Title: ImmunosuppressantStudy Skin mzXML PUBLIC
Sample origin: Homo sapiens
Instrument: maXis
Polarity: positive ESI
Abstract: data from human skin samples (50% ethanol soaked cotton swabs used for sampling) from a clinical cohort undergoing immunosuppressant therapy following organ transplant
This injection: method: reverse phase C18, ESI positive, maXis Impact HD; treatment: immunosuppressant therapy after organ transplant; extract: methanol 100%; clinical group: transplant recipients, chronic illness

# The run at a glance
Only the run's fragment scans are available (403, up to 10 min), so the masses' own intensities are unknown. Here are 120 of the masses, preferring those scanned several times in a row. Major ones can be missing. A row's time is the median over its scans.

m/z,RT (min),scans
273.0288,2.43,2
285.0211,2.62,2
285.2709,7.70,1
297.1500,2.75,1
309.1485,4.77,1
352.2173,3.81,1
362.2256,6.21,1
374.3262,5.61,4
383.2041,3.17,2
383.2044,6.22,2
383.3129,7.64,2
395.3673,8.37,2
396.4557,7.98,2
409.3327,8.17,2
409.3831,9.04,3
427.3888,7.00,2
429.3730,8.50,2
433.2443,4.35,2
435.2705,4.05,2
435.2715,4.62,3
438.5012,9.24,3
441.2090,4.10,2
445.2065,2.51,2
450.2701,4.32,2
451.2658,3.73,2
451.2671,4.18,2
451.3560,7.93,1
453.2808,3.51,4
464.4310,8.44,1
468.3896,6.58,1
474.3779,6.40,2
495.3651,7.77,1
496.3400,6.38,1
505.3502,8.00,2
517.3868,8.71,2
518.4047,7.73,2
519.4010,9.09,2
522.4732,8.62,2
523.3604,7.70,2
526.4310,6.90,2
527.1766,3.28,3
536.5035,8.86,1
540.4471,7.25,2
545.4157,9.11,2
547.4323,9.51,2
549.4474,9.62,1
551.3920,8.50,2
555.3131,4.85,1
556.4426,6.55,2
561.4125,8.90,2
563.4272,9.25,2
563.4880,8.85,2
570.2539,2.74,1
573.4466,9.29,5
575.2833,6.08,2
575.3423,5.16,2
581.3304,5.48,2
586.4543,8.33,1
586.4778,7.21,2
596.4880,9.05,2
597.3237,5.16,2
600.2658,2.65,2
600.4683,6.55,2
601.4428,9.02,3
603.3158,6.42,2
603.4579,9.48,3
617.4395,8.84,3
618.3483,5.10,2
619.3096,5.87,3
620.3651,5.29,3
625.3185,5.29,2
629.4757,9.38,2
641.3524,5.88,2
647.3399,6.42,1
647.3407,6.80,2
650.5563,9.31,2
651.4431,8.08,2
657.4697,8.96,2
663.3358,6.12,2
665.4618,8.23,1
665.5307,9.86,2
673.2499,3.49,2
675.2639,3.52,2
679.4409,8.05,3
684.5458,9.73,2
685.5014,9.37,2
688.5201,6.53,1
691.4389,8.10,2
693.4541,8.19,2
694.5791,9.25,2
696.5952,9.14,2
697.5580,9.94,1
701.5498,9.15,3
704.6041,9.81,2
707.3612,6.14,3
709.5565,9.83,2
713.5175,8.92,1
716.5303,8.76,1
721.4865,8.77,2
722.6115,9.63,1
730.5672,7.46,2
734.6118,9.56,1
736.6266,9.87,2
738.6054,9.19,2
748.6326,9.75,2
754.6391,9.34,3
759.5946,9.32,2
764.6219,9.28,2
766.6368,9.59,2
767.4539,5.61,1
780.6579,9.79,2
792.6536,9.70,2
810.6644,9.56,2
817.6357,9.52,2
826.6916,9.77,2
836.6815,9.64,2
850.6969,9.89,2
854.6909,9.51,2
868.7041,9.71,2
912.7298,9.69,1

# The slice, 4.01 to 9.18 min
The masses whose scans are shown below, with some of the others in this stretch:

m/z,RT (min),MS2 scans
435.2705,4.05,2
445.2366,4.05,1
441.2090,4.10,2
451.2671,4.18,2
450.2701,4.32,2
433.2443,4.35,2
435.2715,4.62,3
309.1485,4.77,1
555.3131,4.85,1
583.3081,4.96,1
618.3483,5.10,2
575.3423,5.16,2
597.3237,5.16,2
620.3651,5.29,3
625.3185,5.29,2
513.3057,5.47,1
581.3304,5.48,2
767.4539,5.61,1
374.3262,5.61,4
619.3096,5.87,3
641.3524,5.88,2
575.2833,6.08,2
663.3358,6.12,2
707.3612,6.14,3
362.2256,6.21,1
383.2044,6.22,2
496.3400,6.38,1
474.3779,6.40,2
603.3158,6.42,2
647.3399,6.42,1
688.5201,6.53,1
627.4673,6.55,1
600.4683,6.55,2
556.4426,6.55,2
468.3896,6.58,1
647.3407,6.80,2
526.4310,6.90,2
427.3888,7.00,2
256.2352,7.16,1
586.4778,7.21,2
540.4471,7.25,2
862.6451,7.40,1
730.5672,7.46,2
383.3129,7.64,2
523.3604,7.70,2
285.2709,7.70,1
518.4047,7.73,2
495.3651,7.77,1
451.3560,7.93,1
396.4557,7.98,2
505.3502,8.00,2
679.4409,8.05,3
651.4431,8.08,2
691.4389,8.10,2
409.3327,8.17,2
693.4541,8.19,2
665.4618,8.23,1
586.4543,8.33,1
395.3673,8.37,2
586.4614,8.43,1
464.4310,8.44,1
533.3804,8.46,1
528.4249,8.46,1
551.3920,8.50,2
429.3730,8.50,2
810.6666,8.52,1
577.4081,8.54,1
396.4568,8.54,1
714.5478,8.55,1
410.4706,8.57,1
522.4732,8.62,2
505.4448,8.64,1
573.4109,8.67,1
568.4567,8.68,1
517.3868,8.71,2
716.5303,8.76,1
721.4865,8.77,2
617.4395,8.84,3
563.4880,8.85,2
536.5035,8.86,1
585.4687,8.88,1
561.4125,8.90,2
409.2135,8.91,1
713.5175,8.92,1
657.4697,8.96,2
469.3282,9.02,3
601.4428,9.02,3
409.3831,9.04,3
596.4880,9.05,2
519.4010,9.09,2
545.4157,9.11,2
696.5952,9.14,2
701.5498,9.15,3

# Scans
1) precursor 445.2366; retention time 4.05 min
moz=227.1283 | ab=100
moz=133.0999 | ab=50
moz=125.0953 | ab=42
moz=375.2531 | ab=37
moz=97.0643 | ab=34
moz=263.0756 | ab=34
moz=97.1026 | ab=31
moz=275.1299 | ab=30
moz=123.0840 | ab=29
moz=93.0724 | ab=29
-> No confident formula. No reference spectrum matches.

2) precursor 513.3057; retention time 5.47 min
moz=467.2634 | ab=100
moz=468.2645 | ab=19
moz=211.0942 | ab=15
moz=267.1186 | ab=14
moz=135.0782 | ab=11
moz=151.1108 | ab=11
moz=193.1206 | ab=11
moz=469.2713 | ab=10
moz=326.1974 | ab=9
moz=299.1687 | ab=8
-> Mass differences fit C2H6O to 467.2634. No confident formula. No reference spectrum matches.

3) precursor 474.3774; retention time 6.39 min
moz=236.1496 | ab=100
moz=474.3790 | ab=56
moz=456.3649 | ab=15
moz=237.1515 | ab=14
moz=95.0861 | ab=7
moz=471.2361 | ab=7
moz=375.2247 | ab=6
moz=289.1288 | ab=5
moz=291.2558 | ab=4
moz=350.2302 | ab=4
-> Ion formula probably C26H52NO6+. Confidence 0.70.
Peaks: 95.0861 C7H11+ | 236.1496 C10H22NO5+ | 474.3790 C26H52NO6+ (precursor)

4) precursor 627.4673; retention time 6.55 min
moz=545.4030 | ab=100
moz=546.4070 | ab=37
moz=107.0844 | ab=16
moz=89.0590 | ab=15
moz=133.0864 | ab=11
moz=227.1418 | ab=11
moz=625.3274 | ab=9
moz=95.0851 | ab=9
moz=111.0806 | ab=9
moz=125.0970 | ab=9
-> Small ions: 133.0864 C6H13O3+, 125.0970 C8H13O+, 95.0851 C7H11+, 89.0590 C4H9O2+. No confident formula. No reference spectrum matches.

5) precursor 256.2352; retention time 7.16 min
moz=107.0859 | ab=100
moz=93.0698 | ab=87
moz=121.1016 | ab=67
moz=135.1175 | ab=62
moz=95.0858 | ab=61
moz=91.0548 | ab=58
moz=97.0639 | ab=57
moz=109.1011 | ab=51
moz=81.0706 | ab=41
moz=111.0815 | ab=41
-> No confident formula. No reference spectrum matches.

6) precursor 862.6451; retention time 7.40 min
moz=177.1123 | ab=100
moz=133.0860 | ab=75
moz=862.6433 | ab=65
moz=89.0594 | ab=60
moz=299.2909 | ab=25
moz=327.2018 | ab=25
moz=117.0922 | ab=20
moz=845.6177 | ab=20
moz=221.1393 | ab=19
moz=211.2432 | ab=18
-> Ion C43H92NO15+, likely [M+NH4]+ of C43H88O15; structure open. Confidence 0.75. Likely class: Organooxygen compounds.
Peaks: 89.0594 C4H9O2+ | 133.0860 C6H13O3+ | 177.1123 C8H17O4+ | 211.2432 C15H31+ | 221.1393 C10H21O5+ | 327.2018 C14H31O8+ | 845.6177 C43H89O15+ (loss of NH3) | 862.6433 C43H92NO15+ (precursor)
Chance of each structure for C43H88O15 [M+NH4]+: CCCCCCCCCCCCCCCOCCOCCOCCOCCOCCOCCOCCOCCOCCOCCOCCOCCOCCOCCO: 38% | something else: 62%

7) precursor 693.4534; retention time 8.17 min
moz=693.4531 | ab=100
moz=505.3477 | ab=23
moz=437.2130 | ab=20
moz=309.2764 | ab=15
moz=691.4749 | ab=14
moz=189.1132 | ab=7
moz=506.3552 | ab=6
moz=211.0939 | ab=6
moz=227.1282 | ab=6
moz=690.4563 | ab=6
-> Ion formula probably C37H66NaO10+.
Peaks: 189.1132 C9H17O4+ | 211.0939 C9H16NaO4+ | 227.1282 C12H19O4+ | 309.2764 C18H38NaO2+ | 437.2130 C21H34NaO8+ | 505.3477 C28H50NaO6+ | 693.4531 C37H66NaO10+ (precursor)

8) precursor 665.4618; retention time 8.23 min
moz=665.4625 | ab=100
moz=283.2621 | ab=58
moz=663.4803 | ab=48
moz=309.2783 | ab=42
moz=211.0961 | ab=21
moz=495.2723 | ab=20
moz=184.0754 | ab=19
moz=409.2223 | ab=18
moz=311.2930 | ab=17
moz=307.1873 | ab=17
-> No confident formula. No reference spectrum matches.

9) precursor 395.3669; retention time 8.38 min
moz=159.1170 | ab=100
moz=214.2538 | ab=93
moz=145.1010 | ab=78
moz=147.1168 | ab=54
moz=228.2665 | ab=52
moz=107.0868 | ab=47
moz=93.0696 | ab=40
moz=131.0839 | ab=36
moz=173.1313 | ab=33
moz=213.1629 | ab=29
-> The ion is C29H47+. This scan alone may not settle the call.

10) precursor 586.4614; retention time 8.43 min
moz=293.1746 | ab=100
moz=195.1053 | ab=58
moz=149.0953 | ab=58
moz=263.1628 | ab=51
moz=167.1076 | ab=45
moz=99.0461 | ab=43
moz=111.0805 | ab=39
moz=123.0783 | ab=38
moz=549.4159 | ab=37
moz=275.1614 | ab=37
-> Small ions: 167.1076 C10H15O2+. No confident formula. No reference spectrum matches.

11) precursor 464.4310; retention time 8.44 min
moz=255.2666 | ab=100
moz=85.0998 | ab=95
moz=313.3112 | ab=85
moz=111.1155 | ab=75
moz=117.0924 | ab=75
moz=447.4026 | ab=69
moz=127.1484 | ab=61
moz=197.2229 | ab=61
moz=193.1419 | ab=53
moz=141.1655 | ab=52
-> Ion formula probably C26H58NO5+. This scan alone may not settle the call.

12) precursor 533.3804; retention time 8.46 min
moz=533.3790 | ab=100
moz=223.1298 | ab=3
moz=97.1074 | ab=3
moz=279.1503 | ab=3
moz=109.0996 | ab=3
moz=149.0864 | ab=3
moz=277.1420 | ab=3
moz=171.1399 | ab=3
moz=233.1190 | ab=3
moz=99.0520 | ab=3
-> Ion formula probably C30H54NaO6+. This ion alone may not settle the call.

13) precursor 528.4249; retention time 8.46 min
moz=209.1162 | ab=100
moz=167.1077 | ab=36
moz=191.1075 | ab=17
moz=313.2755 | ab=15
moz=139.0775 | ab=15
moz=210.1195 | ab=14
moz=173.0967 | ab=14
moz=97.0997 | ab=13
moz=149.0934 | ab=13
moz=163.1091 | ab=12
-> Ion formula probably C30H58NO6+. Confidence 0.57.
Peaks: 167.1077 C10H15O2+ | 173.0967 C12H13O+ | 191.1075 C12H15O2+ | 209.1162 C12H17O3+ | 313.2755 C19H37O3+

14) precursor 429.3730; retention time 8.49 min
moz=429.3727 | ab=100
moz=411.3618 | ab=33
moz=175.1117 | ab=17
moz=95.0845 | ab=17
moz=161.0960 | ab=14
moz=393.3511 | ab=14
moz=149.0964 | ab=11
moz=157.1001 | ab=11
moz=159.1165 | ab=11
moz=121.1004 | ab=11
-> Tentatively CCC(CCC(C)C1CCC2C3C(=O)C=C4CC(O)CCC4(C)C3CCC12C)C(C)C or a related isomer (C29H48O2, [M+H]+). Confidence 0.51. Likely class: Steroids and steroid derivatives.
Peaks: 95.0845 C7H11+ | 121.1004 C9H13+ | 149.0964 C10H13O+ | 159.1165 C12H15+ | 161.0960 C11H13O+ | 175.1117 C12H15O+ | 393.3511 C29H45+ (loss of 2 H2O) | 411.3618 C29H47O+ (loss of H2O) | 429.3727 C29H49O2+ (precursor)
Chance of each structure for C29H48O2 [M+H]+: CCC(CCC(C)C1CCC2C3C(=O)C=C4CC(O)CCC4(C)C3CCC12C)C(C)C: 42% | CCC(CCC(C)C1CCC2C3C(C=O)=C4CC(O)CCC4(C)C3CCC12C)C(C)C: 10% | Stigmastane-3,6-dione, CCC(CCC(C)C1CCC2C3CC(=O)C4CC(=O)CCC4(C)C3CCC12C)C(C)C: 5% | something else: 43%

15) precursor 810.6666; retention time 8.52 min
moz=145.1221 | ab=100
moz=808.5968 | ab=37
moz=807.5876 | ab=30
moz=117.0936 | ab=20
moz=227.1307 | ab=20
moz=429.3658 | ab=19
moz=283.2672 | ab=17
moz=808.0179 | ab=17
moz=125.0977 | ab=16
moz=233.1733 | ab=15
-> No confident formula. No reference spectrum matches.

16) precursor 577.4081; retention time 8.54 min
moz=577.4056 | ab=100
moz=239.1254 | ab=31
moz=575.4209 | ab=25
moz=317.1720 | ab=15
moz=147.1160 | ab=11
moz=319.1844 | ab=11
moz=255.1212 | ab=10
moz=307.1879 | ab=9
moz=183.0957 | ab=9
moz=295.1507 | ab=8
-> No confident formula. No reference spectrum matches.

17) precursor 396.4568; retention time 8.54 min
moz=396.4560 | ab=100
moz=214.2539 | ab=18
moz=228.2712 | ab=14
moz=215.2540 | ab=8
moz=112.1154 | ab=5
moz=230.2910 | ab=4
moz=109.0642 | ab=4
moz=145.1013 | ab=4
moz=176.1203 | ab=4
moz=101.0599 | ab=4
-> Ion formula probably C27H58N+.

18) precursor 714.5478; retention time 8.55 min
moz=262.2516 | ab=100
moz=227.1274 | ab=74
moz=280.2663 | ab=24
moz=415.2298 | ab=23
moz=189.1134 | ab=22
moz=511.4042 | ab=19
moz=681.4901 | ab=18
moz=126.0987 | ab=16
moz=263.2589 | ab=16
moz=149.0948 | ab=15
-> The ion is C40H76NO9+. This scan alone may not settle the call.

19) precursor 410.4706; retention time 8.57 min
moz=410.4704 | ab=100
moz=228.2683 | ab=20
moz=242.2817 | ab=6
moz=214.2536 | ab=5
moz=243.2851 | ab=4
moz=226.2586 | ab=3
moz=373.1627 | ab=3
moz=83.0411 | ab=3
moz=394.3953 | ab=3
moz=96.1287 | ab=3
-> Ion formula probably C28H60N+.

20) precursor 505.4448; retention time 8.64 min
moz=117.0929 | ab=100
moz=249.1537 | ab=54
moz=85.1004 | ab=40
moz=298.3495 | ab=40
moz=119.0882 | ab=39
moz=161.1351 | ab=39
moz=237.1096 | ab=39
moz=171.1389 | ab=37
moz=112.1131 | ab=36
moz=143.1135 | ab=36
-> Small ions: 171.1389 C10H19O2+, 112.1131 C7H14N+, 85.1004 C6H13+. No confident formula. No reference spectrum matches.

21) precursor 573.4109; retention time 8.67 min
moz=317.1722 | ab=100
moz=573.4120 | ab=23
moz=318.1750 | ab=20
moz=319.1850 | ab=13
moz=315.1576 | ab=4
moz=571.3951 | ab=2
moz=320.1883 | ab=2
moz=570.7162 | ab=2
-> Ion C33H58NaO6+, likely [M+Na]+ of C33H58O6; structure open. Confidence 0.90.
Peaks: 317.1722 C17H26NaO4+ | 573.4120 C33H58NaO6+ (precursor)

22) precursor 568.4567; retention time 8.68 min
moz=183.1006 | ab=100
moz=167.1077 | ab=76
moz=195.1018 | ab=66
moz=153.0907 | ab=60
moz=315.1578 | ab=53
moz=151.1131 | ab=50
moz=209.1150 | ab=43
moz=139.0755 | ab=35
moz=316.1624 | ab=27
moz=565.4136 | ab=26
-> Appears at about the same time as scan 21, and together they fit one molecule, C33H58O6, as [M+Na]+ there and [M+NH4]+ here. The ion is then C33H62NO6+.
Peaks: 139.0755 C8H11O2+ | 153.0907 C9H13O2+ | 167.1077 C10H15O2+ | 183.1006 C10H15O3+ | 195.1018 C11H15O3+

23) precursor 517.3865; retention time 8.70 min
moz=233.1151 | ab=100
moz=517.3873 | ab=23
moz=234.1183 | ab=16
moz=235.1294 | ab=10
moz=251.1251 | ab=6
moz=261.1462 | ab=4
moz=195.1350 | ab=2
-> Ion C30H54NaO5+, likely [M+Na]+ of C30H54O5; structure open. Confidence 0.88.
Peaks: 233.1151 C12H18NaO3+ | 235.1294 C12H20NaO3+ | 251.1251 C12H20NaO4+ | 517.3873 C30H54NaO5+ (precursor)

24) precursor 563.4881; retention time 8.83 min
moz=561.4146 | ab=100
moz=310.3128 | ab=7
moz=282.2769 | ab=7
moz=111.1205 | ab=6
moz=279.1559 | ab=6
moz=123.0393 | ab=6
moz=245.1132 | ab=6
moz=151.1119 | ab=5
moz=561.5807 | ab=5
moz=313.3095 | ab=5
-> Ion formula probably C32H67O7+. This ion alone may not settle the call. Some main peaks are unassigned, so the spectrum may be mixed.

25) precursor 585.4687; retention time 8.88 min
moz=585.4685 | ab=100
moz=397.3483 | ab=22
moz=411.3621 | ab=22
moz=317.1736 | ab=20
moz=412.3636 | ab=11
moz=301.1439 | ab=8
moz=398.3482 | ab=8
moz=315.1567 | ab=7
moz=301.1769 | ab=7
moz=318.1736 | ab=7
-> Ion formula probably C32H66NaO7+. This ion alone may not settle the call.

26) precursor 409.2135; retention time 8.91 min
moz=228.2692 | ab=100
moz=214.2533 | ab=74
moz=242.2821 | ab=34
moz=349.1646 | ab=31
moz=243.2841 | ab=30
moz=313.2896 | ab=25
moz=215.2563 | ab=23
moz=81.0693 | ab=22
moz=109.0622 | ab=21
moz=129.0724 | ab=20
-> Small ions: 81.0693 C6H9+. No confident formula. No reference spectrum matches.

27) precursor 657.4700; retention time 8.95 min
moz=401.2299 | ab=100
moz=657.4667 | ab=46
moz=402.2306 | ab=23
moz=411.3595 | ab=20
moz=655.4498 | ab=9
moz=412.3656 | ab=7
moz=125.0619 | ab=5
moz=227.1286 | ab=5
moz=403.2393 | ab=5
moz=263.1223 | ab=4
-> Ion C38H66NaO7+, likely [M+Na]+ of C38H66O7; structure open. This scan alone may not settle the call. Confidence 0.89.
Peaks: 227.1286 C12H19O4+ | 401.2299 C22H34NaO5+ | 411.3595 C27H48NaO+ | 657.4667 C38H66NaO7+ (precursor)

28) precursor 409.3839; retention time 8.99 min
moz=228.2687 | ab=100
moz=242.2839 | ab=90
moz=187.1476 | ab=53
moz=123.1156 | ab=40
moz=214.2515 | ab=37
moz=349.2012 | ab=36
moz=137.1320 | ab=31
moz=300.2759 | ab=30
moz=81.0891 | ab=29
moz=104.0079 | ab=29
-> Ion formula probably C30H49+. This scan alone may not settle the call. Some main peaks are unassigned, so the spectrum may be mixed.

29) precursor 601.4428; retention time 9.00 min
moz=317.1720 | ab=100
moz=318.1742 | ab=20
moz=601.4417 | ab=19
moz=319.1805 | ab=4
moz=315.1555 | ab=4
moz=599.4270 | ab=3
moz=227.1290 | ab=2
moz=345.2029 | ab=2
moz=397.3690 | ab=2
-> Ion formula probably C37H61O6+. This scan alone may not settle the call.

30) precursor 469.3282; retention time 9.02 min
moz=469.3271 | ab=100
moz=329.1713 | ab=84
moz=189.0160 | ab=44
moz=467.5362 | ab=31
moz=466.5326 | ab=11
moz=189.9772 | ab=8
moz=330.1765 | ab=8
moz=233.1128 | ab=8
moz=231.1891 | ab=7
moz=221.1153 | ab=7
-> Tentatively Didecyl phthalate, CCCCCCCCCCOC(=O)c1ccccc1C(=O)OCCCCCCCCCC or a related isomer (C28H46O4, [M+Na]+). Confidence 0.60. Likely class: Benzene and substituted derivatives.
Peaks: 189.0160 C8H6NaO4+ | 221.1153 C11H18NaO3+ | 329.1713 C18H26NaO4+ | 469.3271 C28H46NaO4+ (precursor)
Chance of each structure for C28H46O4 [M+Na]+: Didecyl phthalate, CCCCCCCCCCOC(=O)c1ccccc1C(=O)OCCCCCCCCCC: 29% | bis(2-propylheptyl) benzene-1,2-dicarboxylate, CCCCCC(CCC)COC(=O)c1ccccc1C(=O)OCC(CCC)CCCCC: 5% | didecan-2-yl benzene-1,2-dicarboxylate, CCCCCCCCC(C)OC(=O)c1ccccc1C(=O)OC(C)CCCCCCCC: 3% | something else: 63%

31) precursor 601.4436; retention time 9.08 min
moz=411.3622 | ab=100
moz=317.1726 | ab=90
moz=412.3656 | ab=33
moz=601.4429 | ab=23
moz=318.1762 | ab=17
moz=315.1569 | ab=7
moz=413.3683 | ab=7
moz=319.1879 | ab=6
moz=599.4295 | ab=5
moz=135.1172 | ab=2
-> Ion formula probably C37H61O6+. This scan alone may not settle the call.

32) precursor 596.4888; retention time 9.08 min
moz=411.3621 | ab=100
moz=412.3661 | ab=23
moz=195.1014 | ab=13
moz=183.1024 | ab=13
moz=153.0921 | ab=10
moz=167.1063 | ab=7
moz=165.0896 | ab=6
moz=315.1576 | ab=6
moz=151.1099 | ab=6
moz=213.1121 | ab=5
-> The ion is C35H66NO6+. This scan alone may not settle the call. Some main peaks are unassigned, so the spectrum may be mixed.

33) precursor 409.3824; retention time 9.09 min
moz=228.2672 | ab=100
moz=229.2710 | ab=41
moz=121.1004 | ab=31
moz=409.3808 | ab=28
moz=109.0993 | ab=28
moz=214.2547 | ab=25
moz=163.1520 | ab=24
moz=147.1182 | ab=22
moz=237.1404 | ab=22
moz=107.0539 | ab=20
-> Ion formula probably C30H49+. This scan alone may not settle the call. Some main peaks are unassigned, so the spectrum may be mixed.

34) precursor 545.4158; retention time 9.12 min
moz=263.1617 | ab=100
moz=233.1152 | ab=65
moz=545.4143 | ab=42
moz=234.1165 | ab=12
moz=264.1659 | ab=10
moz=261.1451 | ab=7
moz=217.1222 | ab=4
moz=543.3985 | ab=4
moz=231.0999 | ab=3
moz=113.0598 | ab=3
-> Ion formula probably C34H57O5+. This scan alone may not settle the call.

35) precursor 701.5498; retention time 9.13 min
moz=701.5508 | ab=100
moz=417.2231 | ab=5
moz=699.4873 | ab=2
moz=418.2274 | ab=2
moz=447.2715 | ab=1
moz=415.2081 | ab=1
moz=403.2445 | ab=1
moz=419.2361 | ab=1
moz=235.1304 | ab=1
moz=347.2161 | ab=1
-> Ion formula probably C38H78NaO9+. This ion alone may not settle the call.

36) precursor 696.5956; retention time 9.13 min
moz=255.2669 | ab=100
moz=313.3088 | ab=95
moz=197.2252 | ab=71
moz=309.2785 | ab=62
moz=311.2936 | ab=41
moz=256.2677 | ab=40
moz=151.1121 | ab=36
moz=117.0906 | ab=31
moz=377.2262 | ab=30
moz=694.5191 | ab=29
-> Ion C38H82NO9+, likely [M+NH4]+ of C38H78O9; structure open. Confidence 0.83. Likely class: Organooxygen compounds. This scan alone may not settle the call.
Peaks: 117.0906 C6H13O2+ | 151.1121 C10H15O+ | 197.2252 C14H29+ | 255.2669 C17H35O+ | 309.2785 C20H37O2+ | 311.2936 C20H39O2+ | 313.3088 C20H41O2+
Chance of each structure for C38H78O9 [M+NH4]+: CCCCCCCCCCCCCCOCC(C)OCC(C)OCC(C)OCC(C)OCC(C)OCC(C)OCC(C)OCC(C)O (in silico): 17% | something else: 83%

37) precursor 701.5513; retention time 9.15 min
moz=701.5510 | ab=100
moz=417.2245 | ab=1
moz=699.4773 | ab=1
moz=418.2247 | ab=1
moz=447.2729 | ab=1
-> Elutes with scan 36, and together they fit one molecule, C38H78O9, as [M+NH4]+ there and [M+Na]+ here. That would make the ion C38H78NaO9+.

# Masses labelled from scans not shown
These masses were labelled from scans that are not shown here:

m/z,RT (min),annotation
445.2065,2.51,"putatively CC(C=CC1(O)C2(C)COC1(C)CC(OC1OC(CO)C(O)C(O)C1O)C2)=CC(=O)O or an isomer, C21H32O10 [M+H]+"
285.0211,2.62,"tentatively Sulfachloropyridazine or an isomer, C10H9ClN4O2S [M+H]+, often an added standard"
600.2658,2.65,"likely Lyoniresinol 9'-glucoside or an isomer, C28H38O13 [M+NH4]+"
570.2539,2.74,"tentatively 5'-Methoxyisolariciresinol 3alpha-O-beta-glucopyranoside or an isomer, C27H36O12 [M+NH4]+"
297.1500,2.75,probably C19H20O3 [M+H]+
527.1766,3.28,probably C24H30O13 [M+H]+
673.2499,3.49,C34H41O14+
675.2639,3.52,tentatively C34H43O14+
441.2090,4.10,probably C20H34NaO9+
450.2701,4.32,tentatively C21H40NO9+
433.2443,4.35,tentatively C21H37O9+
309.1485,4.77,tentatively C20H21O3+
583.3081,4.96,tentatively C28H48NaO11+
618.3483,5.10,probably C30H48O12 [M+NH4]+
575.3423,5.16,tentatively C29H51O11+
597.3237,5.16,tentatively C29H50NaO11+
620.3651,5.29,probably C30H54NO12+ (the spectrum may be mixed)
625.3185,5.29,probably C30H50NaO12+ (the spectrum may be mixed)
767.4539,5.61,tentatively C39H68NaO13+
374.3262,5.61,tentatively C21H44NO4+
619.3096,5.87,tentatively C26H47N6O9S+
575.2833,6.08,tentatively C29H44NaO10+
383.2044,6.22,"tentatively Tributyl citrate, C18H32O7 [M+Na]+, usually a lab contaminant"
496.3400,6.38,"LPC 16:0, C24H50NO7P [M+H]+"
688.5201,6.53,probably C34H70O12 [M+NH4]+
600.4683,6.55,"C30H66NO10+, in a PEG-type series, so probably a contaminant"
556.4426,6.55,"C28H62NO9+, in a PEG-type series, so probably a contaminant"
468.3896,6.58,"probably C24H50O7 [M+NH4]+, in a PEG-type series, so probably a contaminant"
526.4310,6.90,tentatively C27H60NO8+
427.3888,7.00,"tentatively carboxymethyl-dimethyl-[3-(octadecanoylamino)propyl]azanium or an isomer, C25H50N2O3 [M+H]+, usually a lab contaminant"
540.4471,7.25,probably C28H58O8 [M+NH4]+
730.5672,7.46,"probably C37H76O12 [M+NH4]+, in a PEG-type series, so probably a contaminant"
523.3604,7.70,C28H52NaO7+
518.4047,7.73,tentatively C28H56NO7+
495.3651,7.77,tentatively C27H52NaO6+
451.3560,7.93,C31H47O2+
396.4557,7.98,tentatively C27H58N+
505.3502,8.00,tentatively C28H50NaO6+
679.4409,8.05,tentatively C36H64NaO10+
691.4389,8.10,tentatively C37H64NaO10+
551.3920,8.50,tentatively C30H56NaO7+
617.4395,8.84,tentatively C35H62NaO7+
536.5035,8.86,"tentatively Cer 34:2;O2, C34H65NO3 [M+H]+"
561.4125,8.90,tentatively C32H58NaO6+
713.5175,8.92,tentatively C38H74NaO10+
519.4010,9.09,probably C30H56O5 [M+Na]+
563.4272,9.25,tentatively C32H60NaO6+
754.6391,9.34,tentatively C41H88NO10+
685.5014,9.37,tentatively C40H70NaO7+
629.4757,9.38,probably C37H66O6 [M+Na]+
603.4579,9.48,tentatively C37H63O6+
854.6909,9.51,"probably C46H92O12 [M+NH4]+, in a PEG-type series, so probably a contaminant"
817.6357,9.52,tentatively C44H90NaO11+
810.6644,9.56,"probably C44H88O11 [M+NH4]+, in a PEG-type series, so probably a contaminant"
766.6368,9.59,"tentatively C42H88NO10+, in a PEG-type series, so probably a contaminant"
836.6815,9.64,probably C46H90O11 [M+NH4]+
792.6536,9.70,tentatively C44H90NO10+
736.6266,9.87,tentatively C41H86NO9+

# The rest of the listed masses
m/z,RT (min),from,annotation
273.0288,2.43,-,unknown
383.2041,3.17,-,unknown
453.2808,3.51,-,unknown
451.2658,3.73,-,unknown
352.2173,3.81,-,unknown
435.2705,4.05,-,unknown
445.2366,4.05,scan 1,unknown
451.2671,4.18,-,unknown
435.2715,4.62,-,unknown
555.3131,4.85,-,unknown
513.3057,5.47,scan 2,unknown
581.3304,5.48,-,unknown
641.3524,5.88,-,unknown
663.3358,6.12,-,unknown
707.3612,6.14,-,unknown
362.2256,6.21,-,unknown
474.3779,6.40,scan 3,tentatively C26H52NO6+
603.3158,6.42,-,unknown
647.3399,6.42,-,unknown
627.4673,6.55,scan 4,unknown
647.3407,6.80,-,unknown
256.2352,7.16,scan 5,unknown
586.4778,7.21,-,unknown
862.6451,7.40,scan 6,"probably C43H88O15 [M+NH4]+, in a PEG-type series, so probably a contaminant"
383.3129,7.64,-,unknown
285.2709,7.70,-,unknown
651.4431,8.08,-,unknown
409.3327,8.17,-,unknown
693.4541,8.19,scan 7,tentatively C37H66NaO10+
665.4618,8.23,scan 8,unknown
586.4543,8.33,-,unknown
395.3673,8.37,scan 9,probably C29H47+
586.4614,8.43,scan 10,unknown
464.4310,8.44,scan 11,tentatively C26H58NO5+
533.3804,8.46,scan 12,tentatively C30H54NaO6+
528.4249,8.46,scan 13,tentatively C30H58NO6+
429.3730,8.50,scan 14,"tentatively CCC(CCC(C)C1CCC2C3C(=O)C=C4CC(O)CCC4(C)C3CCC12C)C(C)C or an isomer, C29H48O2 [M+H]+"
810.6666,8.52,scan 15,unknown
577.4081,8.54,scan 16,unknown
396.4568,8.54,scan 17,tentatively C27H58N+
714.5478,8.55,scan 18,probably C40H76NO9+
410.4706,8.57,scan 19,tentatively C28H60N+
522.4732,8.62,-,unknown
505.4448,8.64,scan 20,unknown
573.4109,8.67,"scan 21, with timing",probably [M+Na]+ of the molecule that gives 568.4567 (C33H58O6)
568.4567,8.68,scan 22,probably C33H58O6 [M+NH4]+
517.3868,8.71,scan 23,probably C30H54O5 [M+Na]+
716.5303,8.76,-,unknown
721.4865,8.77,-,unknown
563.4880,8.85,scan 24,tentatively C32H67O7+ (the spectrum may be mixed)
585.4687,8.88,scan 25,tentatively C32H66NaO7+
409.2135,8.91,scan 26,unknown
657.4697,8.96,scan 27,probably C38H66O7 [M+Na]+
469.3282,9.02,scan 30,"tentatively Didecyl phthalate or an isomer, C28H46O4 [M+Na]+, usually a lab contaminant"
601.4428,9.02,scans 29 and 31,tentatively C37H61O6+
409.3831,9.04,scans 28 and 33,tentatively C30H49+ (the spectrum may be mixed)
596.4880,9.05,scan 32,probably C35H66NO6+ (the spectrum may be mixed)
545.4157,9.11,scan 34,tentatively C34H57O5+
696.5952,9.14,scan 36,probably C38H78O9 [M+NH4]+
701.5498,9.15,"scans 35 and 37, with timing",probably [M+Na]+ of the molecule that gives 696.5952 (C38H78O9)
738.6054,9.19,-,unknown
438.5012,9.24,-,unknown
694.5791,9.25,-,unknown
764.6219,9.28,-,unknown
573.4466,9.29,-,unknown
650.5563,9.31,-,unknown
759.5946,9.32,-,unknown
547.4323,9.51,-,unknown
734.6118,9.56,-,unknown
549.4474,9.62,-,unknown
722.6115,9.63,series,"probably a PEG-type polymer or detergent, one of a series with steps of C2H4O"
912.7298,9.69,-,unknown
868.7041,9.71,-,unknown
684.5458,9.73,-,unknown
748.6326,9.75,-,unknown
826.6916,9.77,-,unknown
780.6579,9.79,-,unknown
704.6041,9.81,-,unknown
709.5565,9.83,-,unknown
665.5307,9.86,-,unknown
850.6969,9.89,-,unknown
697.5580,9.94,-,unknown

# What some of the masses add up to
- At 8.68 min, 2 masses probably come from one molecule, C33H58O6: 568.4567 [M+NH4]+ and 573.4109 [M+Na]+.
- At 9.14 min, 2 masses probably come from one molecule, C38H78O9: 696.5952 [M+NH4]+ and 701.5498 [M+Na]+.